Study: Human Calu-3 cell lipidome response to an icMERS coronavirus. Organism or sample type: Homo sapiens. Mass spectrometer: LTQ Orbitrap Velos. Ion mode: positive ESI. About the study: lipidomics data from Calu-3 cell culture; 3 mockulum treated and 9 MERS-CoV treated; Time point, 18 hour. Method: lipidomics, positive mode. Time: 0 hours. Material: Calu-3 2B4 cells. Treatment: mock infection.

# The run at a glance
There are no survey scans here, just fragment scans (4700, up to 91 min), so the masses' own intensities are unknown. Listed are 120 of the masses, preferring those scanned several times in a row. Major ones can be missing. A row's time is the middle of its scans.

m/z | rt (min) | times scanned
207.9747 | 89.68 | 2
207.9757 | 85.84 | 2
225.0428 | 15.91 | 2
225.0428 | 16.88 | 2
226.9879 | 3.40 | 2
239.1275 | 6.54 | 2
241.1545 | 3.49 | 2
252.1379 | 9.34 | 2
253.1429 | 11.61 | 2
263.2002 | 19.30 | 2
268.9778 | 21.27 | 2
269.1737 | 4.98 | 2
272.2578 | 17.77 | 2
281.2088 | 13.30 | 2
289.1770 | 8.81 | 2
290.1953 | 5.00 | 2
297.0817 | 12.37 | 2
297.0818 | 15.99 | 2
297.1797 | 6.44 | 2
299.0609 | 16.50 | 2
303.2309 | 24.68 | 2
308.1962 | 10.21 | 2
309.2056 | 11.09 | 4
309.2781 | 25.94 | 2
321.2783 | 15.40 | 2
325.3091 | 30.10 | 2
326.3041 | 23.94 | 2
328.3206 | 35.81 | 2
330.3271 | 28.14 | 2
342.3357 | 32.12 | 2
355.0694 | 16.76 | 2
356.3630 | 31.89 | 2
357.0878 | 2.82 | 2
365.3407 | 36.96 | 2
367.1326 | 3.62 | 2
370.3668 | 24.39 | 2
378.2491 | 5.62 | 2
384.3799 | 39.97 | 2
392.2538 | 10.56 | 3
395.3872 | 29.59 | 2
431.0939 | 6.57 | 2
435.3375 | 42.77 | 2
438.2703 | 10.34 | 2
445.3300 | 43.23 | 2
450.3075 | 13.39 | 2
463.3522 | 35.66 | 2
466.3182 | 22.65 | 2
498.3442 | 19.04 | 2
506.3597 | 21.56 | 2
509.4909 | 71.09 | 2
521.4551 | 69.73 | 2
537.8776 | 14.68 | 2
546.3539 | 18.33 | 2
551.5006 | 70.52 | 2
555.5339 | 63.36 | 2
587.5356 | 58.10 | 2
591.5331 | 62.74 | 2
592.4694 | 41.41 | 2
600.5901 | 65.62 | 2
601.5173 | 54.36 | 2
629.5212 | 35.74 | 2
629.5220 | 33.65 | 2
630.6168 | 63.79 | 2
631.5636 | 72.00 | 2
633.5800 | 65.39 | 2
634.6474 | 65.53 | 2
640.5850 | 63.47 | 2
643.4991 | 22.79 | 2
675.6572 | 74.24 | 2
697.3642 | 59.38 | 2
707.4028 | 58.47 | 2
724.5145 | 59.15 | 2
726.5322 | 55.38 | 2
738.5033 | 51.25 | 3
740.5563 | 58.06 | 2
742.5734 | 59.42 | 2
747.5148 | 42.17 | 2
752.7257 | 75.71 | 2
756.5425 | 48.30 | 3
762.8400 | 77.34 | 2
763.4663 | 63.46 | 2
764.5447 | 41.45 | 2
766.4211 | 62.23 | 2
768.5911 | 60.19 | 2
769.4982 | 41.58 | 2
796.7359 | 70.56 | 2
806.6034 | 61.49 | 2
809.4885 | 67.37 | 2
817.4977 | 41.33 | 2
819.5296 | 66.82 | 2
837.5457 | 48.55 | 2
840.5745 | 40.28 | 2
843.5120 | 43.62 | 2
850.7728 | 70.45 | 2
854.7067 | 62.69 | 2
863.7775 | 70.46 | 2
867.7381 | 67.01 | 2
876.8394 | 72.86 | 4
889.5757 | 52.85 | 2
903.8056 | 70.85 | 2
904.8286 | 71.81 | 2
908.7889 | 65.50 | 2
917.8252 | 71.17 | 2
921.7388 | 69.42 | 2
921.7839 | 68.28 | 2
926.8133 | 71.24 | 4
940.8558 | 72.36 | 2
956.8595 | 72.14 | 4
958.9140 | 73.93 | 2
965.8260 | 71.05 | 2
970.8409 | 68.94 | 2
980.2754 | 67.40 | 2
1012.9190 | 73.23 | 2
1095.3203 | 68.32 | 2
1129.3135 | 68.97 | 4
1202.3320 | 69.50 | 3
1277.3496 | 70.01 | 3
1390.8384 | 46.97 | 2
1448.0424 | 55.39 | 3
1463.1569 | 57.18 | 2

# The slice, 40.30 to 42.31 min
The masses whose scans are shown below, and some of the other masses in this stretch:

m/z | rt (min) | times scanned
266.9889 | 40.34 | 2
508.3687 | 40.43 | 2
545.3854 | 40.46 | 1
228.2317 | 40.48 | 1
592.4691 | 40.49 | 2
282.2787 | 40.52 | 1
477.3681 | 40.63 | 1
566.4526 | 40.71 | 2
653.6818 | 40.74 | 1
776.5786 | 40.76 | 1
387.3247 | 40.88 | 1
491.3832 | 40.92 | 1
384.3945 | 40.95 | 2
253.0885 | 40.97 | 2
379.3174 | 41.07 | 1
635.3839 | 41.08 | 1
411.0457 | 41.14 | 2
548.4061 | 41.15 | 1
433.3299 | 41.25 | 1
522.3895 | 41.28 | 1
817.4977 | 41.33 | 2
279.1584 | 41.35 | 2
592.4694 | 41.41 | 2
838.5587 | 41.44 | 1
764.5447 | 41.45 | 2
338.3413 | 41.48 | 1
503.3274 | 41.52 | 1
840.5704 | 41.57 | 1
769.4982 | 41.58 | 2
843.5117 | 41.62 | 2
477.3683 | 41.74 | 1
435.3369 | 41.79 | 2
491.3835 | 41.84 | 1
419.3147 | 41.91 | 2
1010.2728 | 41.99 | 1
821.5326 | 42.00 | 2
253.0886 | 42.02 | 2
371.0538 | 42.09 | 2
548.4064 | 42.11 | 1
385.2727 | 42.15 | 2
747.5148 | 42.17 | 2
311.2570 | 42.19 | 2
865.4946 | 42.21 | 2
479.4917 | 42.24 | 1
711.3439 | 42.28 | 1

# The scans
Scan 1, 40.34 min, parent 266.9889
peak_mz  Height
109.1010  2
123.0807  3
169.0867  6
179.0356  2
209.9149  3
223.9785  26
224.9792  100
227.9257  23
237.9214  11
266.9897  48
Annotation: Likely inorganic or metal-containing ion.

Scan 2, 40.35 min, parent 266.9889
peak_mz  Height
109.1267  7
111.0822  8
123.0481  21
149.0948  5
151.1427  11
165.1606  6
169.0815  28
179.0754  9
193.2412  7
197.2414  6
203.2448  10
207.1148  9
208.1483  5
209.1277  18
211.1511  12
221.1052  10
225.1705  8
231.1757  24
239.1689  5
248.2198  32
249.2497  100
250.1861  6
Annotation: Likely inorganic or metal-containing ion. This scan alone may not settle the call.

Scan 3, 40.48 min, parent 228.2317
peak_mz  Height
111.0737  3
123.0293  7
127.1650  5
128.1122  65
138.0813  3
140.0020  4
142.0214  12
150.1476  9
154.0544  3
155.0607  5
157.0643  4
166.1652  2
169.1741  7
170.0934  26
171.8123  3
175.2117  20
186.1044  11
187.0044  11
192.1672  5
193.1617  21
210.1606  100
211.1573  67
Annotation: Tentative composition C14H30NO+. Some main peaks are unassigned, so the spectrum may be mixed.

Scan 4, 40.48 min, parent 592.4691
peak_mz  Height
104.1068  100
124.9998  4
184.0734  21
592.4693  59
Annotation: Lipid LPC O-24:1 (C32H66NO6P, [M+H]+); chains and positions are not fixed.
Annotated peaks:
m/z 592.4693 C32H67NO6P+ (precursor)
m/z 184.0734 C5H15NO4P+
m/z 104.1068 C5H14NO+

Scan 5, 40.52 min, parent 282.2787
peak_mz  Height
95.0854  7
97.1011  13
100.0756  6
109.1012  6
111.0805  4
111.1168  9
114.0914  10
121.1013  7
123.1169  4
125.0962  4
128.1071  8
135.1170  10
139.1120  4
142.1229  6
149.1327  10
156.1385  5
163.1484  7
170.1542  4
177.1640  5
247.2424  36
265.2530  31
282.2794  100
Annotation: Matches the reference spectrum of FA 18:1 amide: C18H35NO, ion [M+H]+. Double-bond position and branching are not determined.
Annotated peaks:
m/z 282.2794 C18H36NO+ (precursor)
m/z 265.2530 C18H33O+ (NH3 lost)
m/z 247.2424 C18H31+ (H2O + NH3 lost)
m/z 170.1542 C10H20NO+
m/z 156.1385 C9H18NO+
m/z 149.1327 C11H17+
m/z 142.1229 C8H16NO+
m/z 139.1120 C9H15O+
m/z 135.1170 C10H15+
m/z 128.1071 C7H14NO+
m/z 125.0962 C8H13O+
m/z 123.1169 C9H15+
m/z 121.1013 C9H13+
m/z 114.0914 C6H12NO+
m/z 111.1168 C8H15+
m/z 111.0805 C7H11O+
m/z 109.1012 C8H13+
m/z 100.0756 C5H10NO+
m/z 97.1011 C7H13+
m/z 95.0854 C7H11+

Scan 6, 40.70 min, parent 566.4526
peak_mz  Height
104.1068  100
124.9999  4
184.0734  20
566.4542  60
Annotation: Composition C30H65NO6P+; not identified further.
Annotated peaks:
m/z 566.4542 C30H65NO6P+ (precursor)
m/z 184.0734 C5H15NO4P+
m/z 104.1068 C5H14NO+

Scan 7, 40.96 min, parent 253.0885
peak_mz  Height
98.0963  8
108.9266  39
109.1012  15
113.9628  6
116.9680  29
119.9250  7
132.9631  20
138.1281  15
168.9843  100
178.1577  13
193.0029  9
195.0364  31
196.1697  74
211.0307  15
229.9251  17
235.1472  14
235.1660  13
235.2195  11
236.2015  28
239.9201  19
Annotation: By mass alone: 109.1012 C8H13+.

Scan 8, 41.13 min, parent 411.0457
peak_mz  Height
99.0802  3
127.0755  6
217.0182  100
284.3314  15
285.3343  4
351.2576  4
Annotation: By mass alone: 127.0755 C7H11O2+. Ranked ion formulas (unconfirmed): C17H16O10P+ 0.09.

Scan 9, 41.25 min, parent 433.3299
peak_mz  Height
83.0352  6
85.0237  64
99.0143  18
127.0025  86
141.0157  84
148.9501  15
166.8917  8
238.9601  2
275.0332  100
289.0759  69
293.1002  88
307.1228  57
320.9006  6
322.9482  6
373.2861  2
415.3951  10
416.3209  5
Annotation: Tentative composition C27H45O4+. Some main peaks are unassigned, so the spectrum may be mixed.

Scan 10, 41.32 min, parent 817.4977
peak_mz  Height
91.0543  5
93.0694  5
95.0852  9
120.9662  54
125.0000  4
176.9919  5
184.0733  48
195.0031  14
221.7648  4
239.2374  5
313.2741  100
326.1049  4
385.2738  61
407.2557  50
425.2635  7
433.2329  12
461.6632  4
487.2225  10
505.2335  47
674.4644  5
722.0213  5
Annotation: By mass alone: 95.0852 C7H11+, 93.0694 C7H9+, 91.0543 C7H7+.

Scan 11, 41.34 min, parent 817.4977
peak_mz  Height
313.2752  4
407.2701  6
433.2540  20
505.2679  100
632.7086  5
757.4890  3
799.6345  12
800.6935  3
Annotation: Tentative composition C44H75NaO10P+.
Annotated peaks:
m/z 505.2679 C26H43NaO6P+
m/z 433.2540 C32H33O+

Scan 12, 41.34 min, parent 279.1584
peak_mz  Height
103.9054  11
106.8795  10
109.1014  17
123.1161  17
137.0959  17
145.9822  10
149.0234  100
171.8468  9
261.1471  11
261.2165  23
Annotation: C16H23O4+; most likely C16H22O4 as [M+H]+. No structure assigned. Class: Benzene and substituted derivatives. This scan alone may not settle the call.
Annotated peaks:
m/z 149.0234 C8H5O3+
m/z 137.0959 C9H13O+
m/z 123.1161 C9H15+
m/z 109.1014 C8H13+
Candidates for C16H22O4 [M+H]+, with the chance of each:
Dibutyl phthalate, CCCCOC(=O)c1ccccc1C(=O)OCCCC (11%)
Octyl hydrogen phthalate, CCCCCCCCOC(=O)c1ccccc1C(=O)O (3%)
Diisobutyl phthalate, CC(C)COC(=O)c1ccccc1C(=O)OCC(C)C (3%)
other (83%)

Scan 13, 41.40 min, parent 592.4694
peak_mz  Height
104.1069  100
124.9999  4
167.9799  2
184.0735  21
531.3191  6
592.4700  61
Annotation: C32H67NO6P+; most likely C32H66NO6P as [M+H]+. No structure assigned. Class: Glycerophospholipids.
Annotated peaks:
m/z 592.4700 C32H67NO6P+ (precursor)
m/z 184.0735 C5H15NO4P+
m/z 104.1069 C5H14NO+

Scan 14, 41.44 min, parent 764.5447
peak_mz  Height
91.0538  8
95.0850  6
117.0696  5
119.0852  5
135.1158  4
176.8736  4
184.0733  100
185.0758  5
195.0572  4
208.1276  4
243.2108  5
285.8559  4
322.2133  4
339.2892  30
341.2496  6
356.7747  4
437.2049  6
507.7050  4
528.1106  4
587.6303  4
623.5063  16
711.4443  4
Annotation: By mass alone: 119.0852 C9H11+, 95.0850 C7H11+, 91.0538 C7H7+.

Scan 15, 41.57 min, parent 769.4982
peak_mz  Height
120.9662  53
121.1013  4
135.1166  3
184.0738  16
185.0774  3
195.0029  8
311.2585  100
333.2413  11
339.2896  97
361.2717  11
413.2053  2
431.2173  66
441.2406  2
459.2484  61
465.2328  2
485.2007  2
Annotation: Tentative composition C40H75NaO10P+.
Annotated peaks:
m/z 459.2484 C21H41NaO7P+
m/z 431.2173 C19H37NaO7P+
m/z 361.2717 C21H38NaO3+
m/z 339.2896 C21H39O3+
m/z 311.2585 C19H35O3+
m/z 195.0029 C3H9NaO6P+

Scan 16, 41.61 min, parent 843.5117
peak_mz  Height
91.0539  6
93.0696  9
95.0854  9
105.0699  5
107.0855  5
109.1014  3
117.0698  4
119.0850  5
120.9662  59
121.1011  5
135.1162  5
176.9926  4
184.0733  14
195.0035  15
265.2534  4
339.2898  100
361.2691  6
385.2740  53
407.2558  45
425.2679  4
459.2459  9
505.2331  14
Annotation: Tentative composition C46H77NaO10P+.
Annotated peaks:
m/z 385.2740 C25H37O3+
m/z 339.2898 C21H39O3+
m/z 195.0035 C3H9NaO6P+
m/z 135.1162 C10H15+
m/z 121.1011 C9H13+
m/z 119.0850 C9H11+
m/z 107.0855 C8H11+
m/z 105.0699 C8H9+
m/z 95.0854 C7H11+
m/z 93.0696 C7H9+
m/z 91.0539 C7H7+

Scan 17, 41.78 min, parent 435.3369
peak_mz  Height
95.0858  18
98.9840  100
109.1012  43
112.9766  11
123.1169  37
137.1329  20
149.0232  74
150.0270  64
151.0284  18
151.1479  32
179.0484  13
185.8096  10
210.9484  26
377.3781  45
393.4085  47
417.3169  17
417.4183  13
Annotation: By mass alone: 151.1479 C11H19+, 137.1329 C10H17+, 123.1169 C9H15+, 109.1012 C8H13+, 95.0858 C7H11+.

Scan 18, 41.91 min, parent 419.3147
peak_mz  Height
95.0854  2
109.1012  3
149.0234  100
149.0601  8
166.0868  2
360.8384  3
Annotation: C26H43O4+; most likely C26H42O4 as [M+H]+. No structure assigned. Class: Benzene and substituted derivatives.
Annotated peaks:
m/z 149.0601 C9H9O2+
m/z 149.0234 C8H5O3+
Candidates for C26H42O4 [M+H]+, with the chance of each:
2-(16-methylheptadecoxycarbonyl)benzoic acid, CC(C)CCCCCCCCCCCCCCCOC(=O)c1ccccc1C(=O)O (13%)
Diisononyl phthalate, CC(C)CCCCCCOC(=O)c1ccccc1C(=O)OCCCCCCC(C)C (8%)
2-octadecoxycarbonylbenzoic acid, CCCCCCCCCCCCCCCCCCOC(=O)c1ccccc1C(=O)O (7%)
2-octadecan-2-yloxycarbonylbenzoic acid, CCCCCCCCCCCCCCCCC(C)OC(=O)c1ccccc1C(=O)O (4%)
2-(16-methylheptadecan-2-yloxycarbonyl)benzoic acid, CC(C)CCCCCCCCCCCCCC(C)OC(=O)c1ccccc1C(=O)O (4%)
other (64%)

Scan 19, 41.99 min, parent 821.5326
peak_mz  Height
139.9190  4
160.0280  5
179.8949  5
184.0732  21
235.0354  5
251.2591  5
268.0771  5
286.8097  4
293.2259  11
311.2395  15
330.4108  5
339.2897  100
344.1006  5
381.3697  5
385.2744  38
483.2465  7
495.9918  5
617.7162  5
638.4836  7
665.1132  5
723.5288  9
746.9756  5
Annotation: C46H78O10P+; most likely C46H77O10P as [M+H]+. No structure assigned. Class: Glycerophospholipids. This scan alone may not settle the call.
Annotated peaks:
m/z 385.2744 C25H37O3+
m/z 339.2897 C21H39O3+
m/z 293.2259 C22H29+

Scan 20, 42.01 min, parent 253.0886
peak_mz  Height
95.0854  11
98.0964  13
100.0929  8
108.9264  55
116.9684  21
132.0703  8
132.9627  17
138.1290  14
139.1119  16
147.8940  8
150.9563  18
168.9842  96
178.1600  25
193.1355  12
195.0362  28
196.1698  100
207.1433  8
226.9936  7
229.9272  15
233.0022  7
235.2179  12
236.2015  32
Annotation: By mass alone: 139.1119 C9H15O+, 95.0854 C7H11+.

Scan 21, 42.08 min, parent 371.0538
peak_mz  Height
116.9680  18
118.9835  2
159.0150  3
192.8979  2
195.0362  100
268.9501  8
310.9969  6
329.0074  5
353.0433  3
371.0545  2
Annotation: Likely metal adduct ion.

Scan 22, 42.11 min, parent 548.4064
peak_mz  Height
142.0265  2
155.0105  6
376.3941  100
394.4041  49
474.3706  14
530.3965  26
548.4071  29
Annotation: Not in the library, but it fragments like LPE O-18:2 offset by +84.0939 = +C6H12. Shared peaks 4, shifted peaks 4. Ion C29H59NO6P+, neutral C29H58NO6P. Reads as C6H12 more (longer chain). The link is tentative.
Annotated peaks:
m/z 548.4071 C29H59NO6P+ (precursor)
m/z 474.3706 C26H53NO4P+ (C3H6O2 lost)
m/z 394.4041 C26H52NO+
m/z 376.3941 C26H50N+
m/z 155.0105 C3H8O5P+
m/z 142.0265 C2H9NO4P+

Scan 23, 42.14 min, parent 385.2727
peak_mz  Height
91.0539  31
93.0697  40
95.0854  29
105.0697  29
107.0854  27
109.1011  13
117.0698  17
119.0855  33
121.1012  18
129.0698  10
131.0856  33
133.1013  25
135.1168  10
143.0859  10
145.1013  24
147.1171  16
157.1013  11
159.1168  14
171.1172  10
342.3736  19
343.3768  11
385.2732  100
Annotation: Composition C25H37O3+; not identified further.
Annotated peaks:
m/z 385.2732 C25H37O3+ (precursor)
m/z 171.1172 C13H15+
m/z 159.1168 C12H15+
m/z 157.1013 C12H13+
m/z 147.1171 C11H15+
m/z 145.1013 C11H13+
m/z 143.0859 C11H11+
m/z 135.1168 C10H15+
m/z 133.1013 C10H13+
m/z 131.0856 C10H11+
m/z 129.0698 C10H9+
m/z 121.1012 C9H13+
m/z 119.0855 C9H11+
m/z 117.0698 C9H9+
m/z 109.1011 C8H13+
m/z 107.0854 C8H11+
m/z 105.0697 C8H9+
m/z 95.0854 C7H11+
m/z 93.0697 C7H9+
m/z 91.0539 C7H7+

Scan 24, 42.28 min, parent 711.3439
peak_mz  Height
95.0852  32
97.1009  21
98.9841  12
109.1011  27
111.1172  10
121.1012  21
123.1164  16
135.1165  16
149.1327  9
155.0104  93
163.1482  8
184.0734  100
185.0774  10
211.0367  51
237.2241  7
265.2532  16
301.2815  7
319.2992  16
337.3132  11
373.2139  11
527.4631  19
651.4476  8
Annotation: By mass alone: 163.1482 C12H19+, 149.1327 C11H17+, 135.1165 C10H15+, 123.1164 C9H15+, 121.1012 C9H13+, 111.1172 C8H15+, 109.1011 C8H13+, 97.1009 C7H13+, 95.0852 C7H11+. Ranked ion formulas (unconfirmed): C36H52N2NaO11+ 0.10.

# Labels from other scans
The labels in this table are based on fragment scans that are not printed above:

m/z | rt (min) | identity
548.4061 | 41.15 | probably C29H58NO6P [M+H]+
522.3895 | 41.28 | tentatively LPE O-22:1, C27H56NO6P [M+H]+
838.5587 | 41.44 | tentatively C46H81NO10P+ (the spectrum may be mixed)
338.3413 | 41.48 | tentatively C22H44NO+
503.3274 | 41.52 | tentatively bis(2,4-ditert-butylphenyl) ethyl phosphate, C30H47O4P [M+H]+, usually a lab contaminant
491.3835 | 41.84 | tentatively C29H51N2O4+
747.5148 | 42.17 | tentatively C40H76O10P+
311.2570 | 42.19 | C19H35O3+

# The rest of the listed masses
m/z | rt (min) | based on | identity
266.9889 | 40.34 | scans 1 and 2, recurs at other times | probably an inorganic or metal-containing ion (perhaps background, or a peak's tail)
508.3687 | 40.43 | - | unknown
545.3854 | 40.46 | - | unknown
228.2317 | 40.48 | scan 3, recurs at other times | tentatively C14H30NO+ (the spectrum may be mixed) (perhaps background, or a peak's tail)
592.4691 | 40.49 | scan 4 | LPC O-24:1, C32H66NO6P [M+H]+
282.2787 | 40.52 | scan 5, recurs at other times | putatively FA 18:1 amide, C18H35NO [M+H]+, usually a lab contaminant (perhaps background, or a peak's tail)
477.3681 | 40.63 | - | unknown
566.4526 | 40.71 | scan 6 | C30H65NO6P+
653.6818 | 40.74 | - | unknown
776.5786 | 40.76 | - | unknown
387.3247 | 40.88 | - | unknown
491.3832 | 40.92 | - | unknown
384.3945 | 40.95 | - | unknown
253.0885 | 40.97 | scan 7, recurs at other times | unknown (perhaps background, or a peak's tail)
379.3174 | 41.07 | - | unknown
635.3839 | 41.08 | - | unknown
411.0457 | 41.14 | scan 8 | unknown
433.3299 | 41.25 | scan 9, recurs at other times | tentatively C27H45O4+ (the spectrum may be mixed) (perhaps background, or a peak's tail)
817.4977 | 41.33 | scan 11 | tentatively C44H75NaO10P+
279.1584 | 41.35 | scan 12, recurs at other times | probably C16H22O4 [M+H]+ (perhaps background, or a peak's tail)
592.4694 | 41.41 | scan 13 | probably C32H66NO6P [M+H]+
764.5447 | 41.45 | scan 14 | unknown
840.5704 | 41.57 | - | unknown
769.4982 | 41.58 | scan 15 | tentatively C40H75NaO10P+
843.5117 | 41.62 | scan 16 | tentatively C46H77NaO10P+
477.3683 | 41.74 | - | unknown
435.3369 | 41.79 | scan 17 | unknown
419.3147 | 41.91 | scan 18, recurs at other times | probably C26H42O4 [M+H]+ (perhaps background, or a peak's tail)
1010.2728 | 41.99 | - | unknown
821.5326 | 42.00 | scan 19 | probably C46H77O10P [M+H]+
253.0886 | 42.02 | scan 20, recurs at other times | unknown (perhaps background, or a peak's tail)
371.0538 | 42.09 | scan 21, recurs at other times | probably a metal adduct ion (perhaps background, or a peak's tail)
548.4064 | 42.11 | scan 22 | C29H59NO6P+
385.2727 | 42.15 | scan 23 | C25H37O3+
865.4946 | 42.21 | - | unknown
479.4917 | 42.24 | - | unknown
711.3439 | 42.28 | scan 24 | unknown